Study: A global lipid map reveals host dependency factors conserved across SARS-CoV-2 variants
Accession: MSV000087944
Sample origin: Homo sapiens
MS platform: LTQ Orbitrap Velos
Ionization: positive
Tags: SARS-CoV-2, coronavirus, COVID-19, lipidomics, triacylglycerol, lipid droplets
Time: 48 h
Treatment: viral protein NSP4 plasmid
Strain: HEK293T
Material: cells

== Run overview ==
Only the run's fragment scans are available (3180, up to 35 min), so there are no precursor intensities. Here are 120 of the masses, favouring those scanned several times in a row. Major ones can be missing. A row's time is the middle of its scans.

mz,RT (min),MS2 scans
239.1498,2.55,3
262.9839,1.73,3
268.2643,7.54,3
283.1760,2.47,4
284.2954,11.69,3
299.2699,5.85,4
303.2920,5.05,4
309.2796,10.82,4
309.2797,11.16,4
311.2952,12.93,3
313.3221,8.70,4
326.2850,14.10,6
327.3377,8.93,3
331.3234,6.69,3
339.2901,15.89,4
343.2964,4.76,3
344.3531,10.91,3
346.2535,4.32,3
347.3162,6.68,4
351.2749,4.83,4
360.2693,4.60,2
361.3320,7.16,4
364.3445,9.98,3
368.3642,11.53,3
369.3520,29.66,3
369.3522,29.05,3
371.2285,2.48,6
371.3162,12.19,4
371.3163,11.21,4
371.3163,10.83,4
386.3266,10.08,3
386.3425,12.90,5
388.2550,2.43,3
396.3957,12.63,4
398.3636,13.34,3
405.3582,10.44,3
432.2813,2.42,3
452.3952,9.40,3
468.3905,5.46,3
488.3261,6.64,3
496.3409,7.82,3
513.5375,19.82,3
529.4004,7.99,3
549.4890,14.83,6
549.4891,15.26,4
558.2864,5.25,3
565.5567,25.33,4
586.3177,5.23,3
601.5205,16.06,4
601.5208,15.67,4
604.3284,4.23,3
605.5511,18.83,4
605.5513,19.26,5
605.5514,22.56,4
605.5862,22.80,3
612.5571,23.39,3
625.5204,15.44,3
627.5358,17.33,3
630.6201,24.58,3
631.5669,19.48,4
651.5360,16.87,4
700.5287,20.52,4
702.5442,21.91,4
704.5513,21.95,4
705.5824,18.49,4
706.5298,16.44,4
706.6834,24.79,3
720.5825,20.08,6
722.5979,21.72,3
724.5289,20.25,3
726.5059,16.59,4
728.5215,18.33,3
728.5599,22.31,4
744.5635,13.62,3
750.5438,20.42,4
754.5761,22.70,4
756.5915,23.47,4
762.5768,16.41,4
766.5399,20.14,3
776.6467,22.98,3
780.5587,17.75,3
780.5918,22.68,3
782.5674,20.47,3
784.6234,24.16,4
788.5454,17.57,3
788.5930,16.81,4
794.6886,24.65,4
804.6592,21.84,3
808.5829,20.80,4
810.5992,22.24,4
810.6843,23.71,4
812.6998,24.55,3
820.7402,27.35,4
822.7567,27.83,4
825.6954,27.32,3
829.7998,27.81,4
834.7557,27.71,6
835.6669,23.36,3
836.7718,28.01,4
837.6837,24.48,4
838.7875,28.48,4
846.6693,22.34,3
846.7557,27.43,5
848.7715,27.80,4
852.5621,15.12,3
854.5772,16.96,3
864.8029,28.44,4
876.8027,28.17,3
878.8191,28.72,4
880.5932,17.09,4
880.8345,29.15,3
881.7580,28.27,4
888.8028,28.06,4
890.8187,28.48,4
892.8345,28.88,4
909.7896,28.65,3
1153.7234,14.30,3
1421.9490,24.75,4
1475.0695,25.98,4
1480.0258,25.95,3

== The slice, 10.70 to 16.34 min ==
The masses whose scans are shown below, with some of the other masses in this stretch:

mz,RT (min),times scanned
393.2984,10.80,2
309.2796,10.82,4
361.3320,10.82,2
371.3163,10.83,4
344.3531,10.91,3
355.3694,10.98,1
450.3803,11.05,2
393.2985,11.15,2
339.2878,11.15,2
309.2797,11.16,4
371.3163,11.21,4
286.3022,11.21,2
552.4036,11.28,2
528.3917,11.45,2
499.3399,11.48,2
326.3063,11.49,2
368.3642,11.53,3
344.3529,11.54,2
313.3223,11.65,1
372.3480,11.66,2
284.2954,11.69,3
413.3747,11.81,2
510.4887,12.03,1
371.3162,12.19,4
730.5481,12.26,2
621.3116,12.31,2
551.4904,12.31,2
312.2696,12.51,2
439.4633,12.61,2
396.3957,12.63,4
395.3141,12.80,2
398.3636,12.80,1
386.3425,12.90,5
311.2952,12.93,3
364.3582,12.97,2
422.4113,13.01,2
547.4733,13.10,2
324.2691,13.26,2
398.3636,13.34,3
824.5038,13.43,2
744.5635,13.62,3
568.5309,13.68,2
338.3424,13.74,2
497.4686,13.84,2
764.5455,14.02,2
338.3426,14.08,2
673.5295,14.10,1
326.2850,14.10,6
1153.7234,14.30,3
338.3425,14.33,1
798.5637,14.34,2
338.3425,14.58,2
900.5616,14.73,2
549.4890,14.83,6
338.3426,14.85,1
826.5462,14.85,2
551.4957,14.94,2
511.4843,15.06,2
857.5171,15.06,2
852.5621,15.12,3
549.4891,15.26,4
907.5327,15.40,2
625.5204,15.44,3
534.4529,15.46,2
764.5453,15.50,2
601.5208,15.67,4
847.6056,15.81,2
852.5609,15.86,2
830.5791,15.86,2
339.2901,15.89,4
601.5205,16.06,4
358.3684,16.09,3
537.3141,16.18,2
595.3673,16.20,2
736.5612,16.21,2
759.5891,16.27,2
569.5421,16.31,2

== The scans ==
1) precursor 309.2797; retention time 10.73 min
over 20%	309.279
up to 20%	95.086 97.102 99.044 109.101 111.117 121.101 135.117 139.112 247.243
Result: Composition C20H37O2+; not identified further.
Peaks:
  95.086: C7H11+
  97.102: C7H13+
  99.044: C5H7O2+
  109.101: C8H13+
  111.117: C8H15+
  121.101: C9H13+
  135.117: C10H15+
  139.112: C9H15O+
  247.243: C18H31+
  309.279: C20H37O2+ precursor

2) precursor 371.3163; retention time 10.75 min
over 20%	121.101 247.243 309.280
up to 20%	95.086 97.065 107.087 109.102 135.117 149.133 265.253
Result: Ion C22H43O4+, likely [M+H]+ of C22H42O4; structure open. Likely class: Fatty Acyls.
Peaks:
  95.086: C7H11+
  97.065: C6H9O+
  107.087: C8H11+
  109.102: C8H13+
  121.101: C9H13+
  135.117: C10H15+
  149.133: C11H17+
  265.253: C18H33O+
  309.280: C20H37O2+
Candidates for C22H42O4 [M+H]+, with the chance of each:
  2-(2-hydroxyethoxy)ethyl (Z)-octadec-9-enoate, CCCCCCCCC=CCCCCCCCC(=O)OCCOCCO (48%)
  not listed (52%)

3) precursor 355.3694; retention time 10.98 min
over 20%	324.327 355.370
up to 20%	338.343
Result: Ion C22H47N2O+, likely [M+H]+ of C22H46N2O; structure open.
Peaks:
  324.327: C21H42NO+
  338.343: C22H44NO+
  355.370: C22H47N2O+ precursor
Candidates for C22H46N2O [M+H]+, with the chance of each:
  N-[3-(methylamino)propyl]octadecanamide, CCCCCCCCCCCCCCCCCC(=O)NCCCNC (16%)
  not listed (84%)

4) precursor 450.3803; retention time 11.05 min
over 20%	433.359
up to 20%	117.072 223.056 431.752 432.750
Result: Composition C24H52NO6+; not identified further. A better scan would help confirm this.

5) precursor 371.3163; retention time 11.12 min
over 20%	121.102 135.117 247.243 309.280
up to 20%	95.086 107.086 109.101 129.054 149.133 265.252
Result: Ion C22H43O4+, likely [M+H]+ of C22H42O4; structure open. Likely class: Fatty Acyls.
Peaks:
  95.086: C7H11+
  107.086: C8H11+
  109.101: C8H13+
  121.102: C9H13+
  129.054: C6H9O3+
  135.117: C10H15+
  149.133: C11H17+
  309.280: C20H37O2+
Candidates for C22H42O4 [M+H]+, with the chance of each:
  2-(2-hydroxyethoxy)ethyl (Z)-octadec-9-enoate, CCCCCCCCC=CCCCCCCCC(=O)OCCOCCO (48%)
  not listed (52%)

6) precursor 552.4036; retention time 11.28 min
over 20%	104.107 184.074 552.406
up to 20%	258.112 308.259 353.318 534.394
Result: Lipid: LPC 20:0 (C28H58NO7P, [M+H]+).
Peaks:
  104.107: C5H14NO+
  184.074: C5H15NO4P+
  534.394: C28H57NO6P+
  552.406: C28H59NO7P+ precursor

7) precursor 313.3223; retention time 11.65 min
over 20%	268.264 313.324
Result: Best ion formula, uncertain: C19H41N2O+.
Peaks:
  268.264: C17H34NO+
  313.324: C19H41N2O+ precursor
Candidates for C19H40N2O [M+H]+, with the chance of each:
  N-[3-(dimethylamino)propyl]tetradecanamide, CCCCCCCCCCCCCC(=O)NCCCN(C)C (46%)
  N-[2-(dimethylamino)ethyl]pentadecanamide, CCCCCCCCCCCCCCC(=O)NCCN(C)C (7%)
  N-[2-(dimethylamino)ethyl]-N-methyltetradecanamide, CCCCCCCCCCCCCC(=O)N(C)CCN(C)C (3%)
  not listed (44%)

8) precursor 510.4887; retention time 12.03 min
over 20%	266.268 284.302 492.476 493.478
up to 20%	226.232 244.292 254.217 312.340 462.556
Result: Composition C32H64NO3+; not identified further.

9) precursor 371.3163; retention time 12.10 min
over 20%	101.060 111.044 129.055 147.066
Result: Composition C22H43O4+; not identified further. Likely class: Fatty Acyls.
Peaks:
  101.060: C5H9O2+
  111.044: C6H7O2+
  129.055: C6H9O3+
  147.066: C6H11O4+

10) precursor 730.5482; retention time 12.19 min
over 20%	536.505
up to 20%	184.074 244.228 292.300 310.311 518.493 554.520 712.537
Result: Ion C40H76NO10+, likely [M+H]+ of C40H75NO10; structure open. Likely class: Sphingolipids.
Peaks:
  244.228: C14H30NO2+
  292.300: C20H38N+
  310.311: C20H40NO+
  518.493: C34H64NO2+
  536.505: C34H66NO3+
  712.537: C40H74NO9+
Candidates for C40H75NO10 [M+H]+, with the chance of each:
  CCCCCCC=CCCCCCCCCCC(O)C(COC1OC(C(=O)O)C(O)C(O)C1O)NC(=O)C(O)CCCCCCCCCCCC (45%)
  not listed (55%)

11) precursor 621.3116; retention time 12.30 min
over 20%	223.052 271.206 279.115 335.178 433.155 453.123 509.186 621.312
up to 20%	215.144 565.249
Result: Ion C33H51O7P2+, likely [M+H]+ of C33H50O7P2; structure open. Likely class: Benzene and substituted derivatives.
Peaks:
  215.144: C15H19O+
  223.052: C11H12O3P+
  271.206: C19H27O+
  279.115: C15H20O3P+
  335.178: C19H28O3P+
  433.155: C19H31O7P2+
  453.123: C21H27O7P2+
  509.186: C25H35O7P2+
  565.249: C29H43O7P2+
  621.312: C33H51O7P2+ precursor

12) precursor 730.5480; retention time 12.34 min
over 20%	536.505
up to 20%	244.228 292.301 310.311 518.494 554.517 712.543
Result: Ion C40H76NO10+, likely [M+H]+ of C40H75NO10; structure open. Likely class: Sphingolipids.
Peaks:
  244.228: C14H30NO2+
  292.301: C20H38N+
  310.311: C20H40NO+
  518.494: C34H64NO2+
  536.505: C34H66NO3+
Candidates for C40H75NO10 [M+H]+, with the chance of each:
  CCCCCCC=CCCCCCCCCCC(O)C(COC1OC(C(=O)O)C(O)C(O)C1O)NC(=O)C(O)CCCCCCCCCCCC (45%)
  not listed (55%)

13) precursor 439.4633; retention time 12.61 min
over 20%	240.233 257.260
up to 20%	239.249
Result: Ion C28H59N2O+, likely [M+H]+ of C28H58N2O; structure open.
Peaks:
  239.249: C15H31N2+
  240.233: C15H30NO+
  257.260: C15H33N2O+

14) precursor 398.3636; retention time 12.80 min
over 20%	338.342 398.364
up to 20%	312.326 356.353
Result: Composition C24H48NO3+; not identified further. Likely class: Carboxylic acids and derivatives.
Peaks:
  312.326: C20H42NO+
  338.342: C22H44NO+
  398.364: C24H48NO3+ precursor

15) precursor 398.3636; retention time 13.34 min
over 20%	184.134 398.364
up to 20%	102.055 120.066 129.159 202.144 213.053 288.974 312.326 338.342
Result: Ion C24H48NO3+, likely [M+H]+ of C24H47NO3; structure open.
Peaks:
  102.055: C4H8NO2+
  120.066: C4H10NO3+
  184.134: C10H18NO2+
  202.144: C10H20NO3+
  312.326: C20H42NO+
  338.342: C22H44NO+
  398.364: C24H48NO3+ precursor

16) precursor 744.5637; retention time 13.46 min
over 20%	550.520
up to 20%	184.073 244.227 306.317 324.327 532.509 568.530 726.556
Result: Ion C41H78NO10+, likely [M+H]+ of C41H77NO10; structure open.
Peaks:
  244.227: C14H30NO2+
  306.317: C21H40N+
  324.327: C21H42NO+
  532.509: C35H66NO2+
  550.520: C35H68NO3+
  568.530: C35H70NO4+
Candidates for C41H77NO10 [M+H]+, with the chance of each:
  CCCCCCCCCCCCC(O)C(=O)NC(COC1OC(C(=O)O)C(O)C(O)C1O)C(O)CCCCCCCCCC1CC1CCCCCC (50%)
  not listed (50%)

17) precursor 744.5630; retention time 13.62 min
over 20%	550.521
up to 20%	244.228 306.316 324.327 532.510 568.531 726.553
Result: Ion C41H78NO10+, likely [M+H]+ of C41H77NO10; structure open.
Peaks:
  244.228: C14H30NO2+
  306.316: C21H40N+
  324.327: C21H42NO+
  532.510: C35H66NO2+
  550.521: C35H68NO3+
  568.531: C35H70NO4+
Candidates for C41H77NO10 [M+H]+, with the chance of each:
  CCCCCCCCCCCCC(O)C(=O)NC(COC1OC(C(=O)O)C(O)C(O)C1O)C(O)CCCCCCCCCC1CC1CCCCCC (50%)
  not listed (50%)

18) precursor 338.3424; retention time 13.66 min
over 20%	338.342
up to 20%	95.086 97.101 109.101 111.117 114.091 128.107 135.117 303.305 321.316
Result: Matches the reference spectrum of FA 22:1 amide: C22H43NO, ion [M+H]+. Double-bond position and branching are not determined. Class: fatty acid amide.
Peaks:
  95.086: C7H11+
  97.101: C7H13+
  109.101: C8H13+
  111.117: C8H15+
  114.091: C6H12NO+
  128.107: C7H14NO+
  135.117: C10H15+
  303.305: C22H39+
  321.316: C22H41O+
  338.342: C22H44NO+ precursor

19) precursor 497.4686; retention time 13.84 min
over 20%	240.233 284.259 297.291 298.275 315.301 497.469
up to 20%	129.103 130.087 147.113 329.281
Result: Ion C30H61N2O3+, likely [M+H]+ of C30H60N2O3; structure open.
Peaks:
  129.103: C6H13N2O+
  130.087: C6H12NO2+
  147.113: C6H15N2O2+
  240.233: C15H30NO+
  284.259: C17H34NO2+
  297.291: C18H37N2O+
  298.275: C18H36NO2+
  315.301: C18H39N2O2+
  329.281: C18H37N2O3+
  497.469: C30H61N2O3+ precursor

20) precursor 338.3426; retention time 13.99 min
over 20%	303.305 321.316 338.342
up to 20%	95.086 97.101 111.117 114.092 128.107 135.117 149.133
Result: [M+H]+ of FA 22:1 amide, C22H43NO; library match, given at the level the spectrum supports.
Peaks:
  97.101: C7H13+
  111.117: C8H15+
  114.092: C6H12NO+
  128.107: C7H14NO+
  135.117: C10H15+
  149.133: C11H17+
  303.305: C22H39+
  321.316: C22H41O+
  338.342: C22H44NO+ precursor

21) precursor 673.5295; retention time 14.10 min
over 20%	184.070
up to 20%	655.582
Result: Composition C37H74N2O6P+; not identified further.

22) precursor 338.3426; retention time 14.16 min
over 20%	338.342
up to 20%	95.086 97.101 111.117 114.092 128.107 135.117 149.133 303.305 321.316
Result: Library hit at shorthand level: FA 22:1 amide | C22H43NO | [M+H]+. Double-bond position and branching are not determined.
Peaks:
  97.101: C7H13+
  111.117: C8H15+
  114.092: C6H12NO+
  128.107: C7H14NO+
  135.117: C10H15+
  149.133: C11H17+
  303.305: C22H39+
  321.316: C22H41O+
  338.342: C22H44NO+ precursor

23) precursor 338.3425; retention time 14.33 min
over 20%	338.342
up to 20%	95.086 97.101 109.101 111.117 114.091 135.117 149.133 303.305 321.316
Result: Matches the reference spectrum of FA 22:1 amide: C22H43NO, ion [M+H]+. The chain is known only by its carbons and double bonds. Belongs to fatty acid amide.
Peaks:
  97.101: C7H13+
  109.101: C8H13+
  111.117: C8H15+
  114.091: C6H12NO+
  135.117: C10H15+
  149.133: C11H17+
  303.305: C22H39+
  321.316: C22H41O+
  338.342: C22H44NO+ precursor

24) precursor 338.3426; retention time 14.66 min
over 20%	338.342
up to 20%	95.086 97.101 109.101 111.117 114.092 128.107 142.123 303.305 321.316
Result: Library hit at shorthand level: FA 22:1 amide | C22H43NO | [M+H]+. The chain is known only by its carbons and double bonds. Belongs to fatty acid amide.
Peaks:
  95.086: C7H11+
  97.101: C7H13+
  109.101: C8H13+
  111.117: C8H15+
  114.092: C6H12NO+
  128.107: C7H14NO+
  142.123: C8H16NO+
  303.305: C22H39+
  321.316: C22H41O+
  338.342: C22H44NO+ precursor

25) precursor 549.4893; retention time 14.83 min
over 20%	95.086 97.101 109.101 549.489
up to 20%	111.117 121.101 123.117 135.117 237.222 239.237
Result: Composition C35H65O4+; not identified further.
Peaks:
  95.086: C7H11+
  97.101: C7H13+
  109.101: C8H13+
  111.117: C8H15+
  121.101: C9H13+
  123.117: C9H15+
  135.117: C10H15+
  237.222: C16H29O+
  239.237: C16H31O+
  549.489: C35H65O4+ precursor

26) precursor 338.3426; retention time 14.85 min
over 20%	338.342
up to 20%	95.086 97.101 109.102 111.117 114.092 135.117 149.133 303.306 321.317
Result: Ion C22H44NO+, likely [M+H]+ of C22H43NO; structure open. Likely class: Fatty Acyls.
Peaks:
  95.086: C7H11+
  97.101: C7H13+
  109.102: C8H13+
  111.117: C8H15+
  114.092: C6H12NO+
  135.117: C10H15+
  149.133: C11H17+
  303.306: C22H39+
  321.317: C22H41O+
  338.342: C22H44NO+ precursor

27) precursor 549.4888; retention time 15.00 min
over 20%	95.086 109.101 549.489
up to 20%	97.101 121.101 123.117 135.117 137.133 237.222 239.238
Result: Ion C35H65O4+, likely [M+H-H2O]+ of C35H66O5; structure open. Likely class: Glycerolipids.
Peaks:
  95.086: C7H11+
  97.101: C7H13+
  109.101: C8H13+
  121.101: C9H13+
  123.117: C9H15+
  135.117: C10H15+
  137.133: C10H17+
  237.222: C16H29O+
  239.238: C16H31O+
  549.489: C35H65O4+ precursor

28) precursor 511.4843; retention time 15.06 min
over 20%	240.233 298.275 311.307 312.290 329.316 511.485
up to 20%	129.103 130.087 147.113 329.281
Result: Ion C31H63N2O3+, likely [M+H]+ of C31H62N2O3; structure open.
Peaks:
  129.103: C6H13N2O+
  130.087: C6H12NO2+
  147.113: C6H15N2O2+
  240.233: C15H30NO+
  298.275: C18H36NO2+
  311.307: C19H39N2O+
  312.290: C19H38NO2+
  329.281: C18H37N2O3+
  329.316: C19H41N2O2+
  511.485: C31H63N2O3+ precursor

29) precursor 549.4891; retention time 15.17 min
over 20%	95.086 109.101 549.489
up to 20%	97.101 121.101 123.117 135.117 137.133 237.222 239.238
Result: Composition C35H65O4+; not identified further.
Peaks:
  95.086: C7H11+
  97.101: C7H13+
  109.101: C8H13+
  121.101: C9H13+
  123.117: C9H15+
  135.117: C10H15+
  137.133: C10H17+
  237.222: C16H29O+
  239.238: C16H31O+
  549.489: C35H65O4+ precursor

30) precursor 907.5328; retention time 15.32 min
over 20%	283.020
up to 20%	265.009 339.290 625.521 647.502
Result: Ion C47H81NaO13P+, likely [M+Na]+ of C47H81O13P; structure open. Likely class: Glycerophospholipids.
Peaks:
  283.020: C6H13NaO9P+
  339.290: C21H39O3+
  625.521: C41H69O4+

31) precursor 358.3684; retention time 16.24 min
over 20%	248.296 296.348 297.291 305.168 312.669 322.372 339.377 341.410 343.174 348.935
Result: Best ion formula, uncertain: C22H48NO2+. Much of the strong signal is not assigned to this ion.

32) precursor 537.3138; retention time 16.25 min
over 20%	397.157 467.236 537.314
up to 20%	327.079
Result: Best ion formula, uncertain: C33H46O4P+.
Peaks:
  327.079: C18H16O4P+
  397.157: C23H26O4P+
  467.236: C28H36O4P+
  537.314: C33H46O4P+ precursor
Candidates for C33H45O4P [M+H]+, with the chance of each:
  tris[4-(2-methylbutan-2-yl)phenyl] phosphate, CCC(C)(C)c1ccc(OP(=O)(Oc2ccc(C(C)(C)CC)cc2)Oc2ccc(C(C)(C)CC)cc2)cc1 (36%)
  tris[2-(2-methylbutan-2-yl)phenyl] phosphate, CCC(C)(C)c1ccccc1OP(=O)(Oc1ccccc1C(C)(C)CC)Oc1ccccc1C(C)(C)CC (10%)
  tris(2-pentylphenyl) phosphate, CCCCCc1ccccc1OP(=O)(Oc1ccccc1CCCCC)Oc1ccccc1CCCCC (4%)
  tris(4-pentylphenyl) phosphate, CCCCCc1ccc(OP(=O)(Oc2ccc(CCCCC)cc2)Oc2ccc(CCCCC)cc2)cc1 (4%)
  not listed (46%)

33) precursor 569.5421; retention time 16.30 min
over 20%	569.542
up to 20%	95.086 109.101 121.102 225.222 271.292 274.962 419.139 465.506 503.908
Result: By mass alone: 109.101 C8H13+, 95.086 C7H11+.

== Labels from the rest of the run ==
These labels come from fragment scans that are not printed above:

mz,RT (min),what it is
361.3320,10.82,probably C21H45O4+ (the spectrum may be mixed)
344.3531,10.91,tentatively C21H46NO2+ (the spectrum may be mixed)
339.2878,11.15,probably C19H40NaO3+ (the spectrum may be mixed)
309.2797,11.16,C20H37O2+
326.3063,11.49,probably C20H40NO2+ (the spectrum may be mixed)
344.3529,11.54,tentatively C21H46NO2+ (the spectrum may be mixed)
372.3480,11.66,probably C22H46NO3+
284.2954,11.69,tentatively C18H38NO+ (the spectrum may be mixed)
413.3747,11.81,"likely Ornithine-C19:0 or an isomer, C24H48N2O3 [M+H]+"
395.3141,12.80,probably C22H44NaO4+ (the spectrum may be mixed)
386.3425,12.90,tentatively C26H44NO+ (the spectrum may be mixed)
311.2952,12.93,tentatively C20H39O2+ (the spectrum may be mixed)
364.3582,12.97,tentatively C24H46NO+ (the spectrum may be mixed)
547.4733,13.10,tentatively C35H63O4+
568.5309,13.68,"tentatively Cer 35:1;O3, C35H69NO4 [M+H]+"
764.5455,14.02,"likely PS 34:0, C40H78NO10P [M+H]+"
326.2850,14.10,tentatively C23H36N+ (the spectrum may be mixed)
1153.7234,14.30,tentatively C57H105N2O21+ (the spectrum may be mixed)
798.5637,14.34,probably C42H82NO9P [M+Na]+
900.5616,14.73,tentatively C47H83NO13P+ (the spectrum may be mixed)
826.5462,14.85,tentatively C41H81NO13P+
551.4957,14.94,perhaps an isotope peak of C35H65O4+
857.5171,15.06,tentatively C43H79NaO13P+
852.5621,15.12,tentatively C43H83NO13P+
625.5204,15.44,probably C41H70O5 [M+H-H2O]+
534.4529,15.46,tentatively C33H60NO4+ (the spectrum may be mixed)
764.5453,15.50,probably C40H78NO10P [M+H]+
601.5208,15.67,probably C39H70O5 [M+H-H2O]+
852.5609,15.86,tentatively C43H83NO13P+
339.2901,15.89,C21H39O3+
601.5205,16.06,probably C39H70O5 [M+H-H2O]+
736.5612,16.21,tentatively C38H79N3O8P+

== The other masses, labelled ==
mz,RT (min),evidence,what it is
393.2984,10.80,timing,probably [M+Na]+ of the molecule that gives 371.3163 (C22H42O4)
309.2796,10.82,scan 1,C20H37O2+
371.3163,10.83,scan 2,probably C22H42O4 [M+H]+
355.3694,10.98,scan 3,probably C22H46N2O [M+H]+
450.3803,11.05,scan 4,probably C24H52NO6+
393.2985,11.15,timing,probably [M+Na]+ of the molecule that gives 371.3163 (C22H42O4)
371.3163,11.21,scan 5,probably C22H42O4 [M+H]+
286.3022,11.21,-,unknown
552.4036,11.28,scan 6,"LPC 20:0, C28H58NO7P [M+H]+"
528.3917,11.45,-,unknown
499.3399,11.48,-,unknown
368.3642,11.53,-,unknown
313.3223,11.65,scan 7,tentatively C19H41N2O+
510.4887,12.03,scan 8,probably C32H64NO3+
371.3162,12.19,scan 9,C22H43O4+
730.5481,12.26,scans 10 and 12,probably C40H75NO10 [M+H]+
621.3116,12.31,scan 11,probably C33H50O7P2 [M+H]+
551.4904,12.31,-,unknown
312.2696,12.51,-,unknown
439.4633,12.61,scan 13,probably C28H58N2O [M+H]+
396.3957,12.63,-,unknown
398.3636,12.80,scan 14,C24H48NO3+
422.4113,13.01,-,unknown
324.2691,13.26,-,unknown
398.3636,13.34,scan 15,probably C24H47NO3 [M+H]+
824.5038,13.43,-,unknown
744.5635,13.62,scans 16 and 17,probably C41H77NO10 [M+H]+
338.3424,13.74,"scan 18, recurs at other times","putatively FA 22:1 amide, C22H43NO [M+H]+, usually a lab contaminant (perhaps background, or a peak's tail)"
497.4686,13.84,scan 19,probably C30H60N2O3 [M+H]+
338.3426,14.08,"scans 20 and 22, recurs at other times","putatively FA 22:1 amide, C22H43NO [M+H]+, usually a lab contaminant (perhaps background, or a peak's tail)"
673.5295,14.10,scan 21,probably C37H74N2O6P+
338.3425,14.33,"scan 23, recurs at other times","putatively FA 22:1 amide, C22H43NO [M+H]+, usually a lab contaminant (perhaps background, or a peak's tail)"
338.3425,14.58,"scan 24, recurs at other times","putatively FA 22:1 amide, C22H43NO [M+H]+, usually a lab contaminant (perhaps background, or a peak's tail)"
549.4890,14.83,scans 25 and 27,probably C35H66O5 [M+H-H2O]+
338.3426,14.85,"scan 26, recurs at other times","probably C22H43NO [M+H]+ (perhaps background, or a peak's tail)"
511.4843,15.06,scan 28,probably C31H62N2O3 [M+H]+
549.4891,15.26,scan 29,C35H65O4+
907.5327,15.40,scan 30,probably C47H81O13P [M+Na]+
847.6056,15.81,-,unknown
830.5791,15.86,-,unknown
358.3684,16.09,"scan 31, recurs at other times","tentatively C22H48NO2+ (the spectrum may be mixed) (perhaps background, or a peak's tail)"
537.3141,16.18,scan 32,tentatively C33H46O4P+
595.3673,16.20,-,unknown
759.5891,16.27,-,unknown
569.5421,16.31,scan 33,unknown

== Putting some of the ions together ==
- At 10.83 min, 2 masses probably come from one molecule, C22H42O4: 371.3163 [M+H]+ and 393.2984 [M+Na]+.
- At 11.21 min, 2 masses probably come from one molecule, C22H42O4: 371.3163 [M+H]+ and 393.2985 [M+Na]+.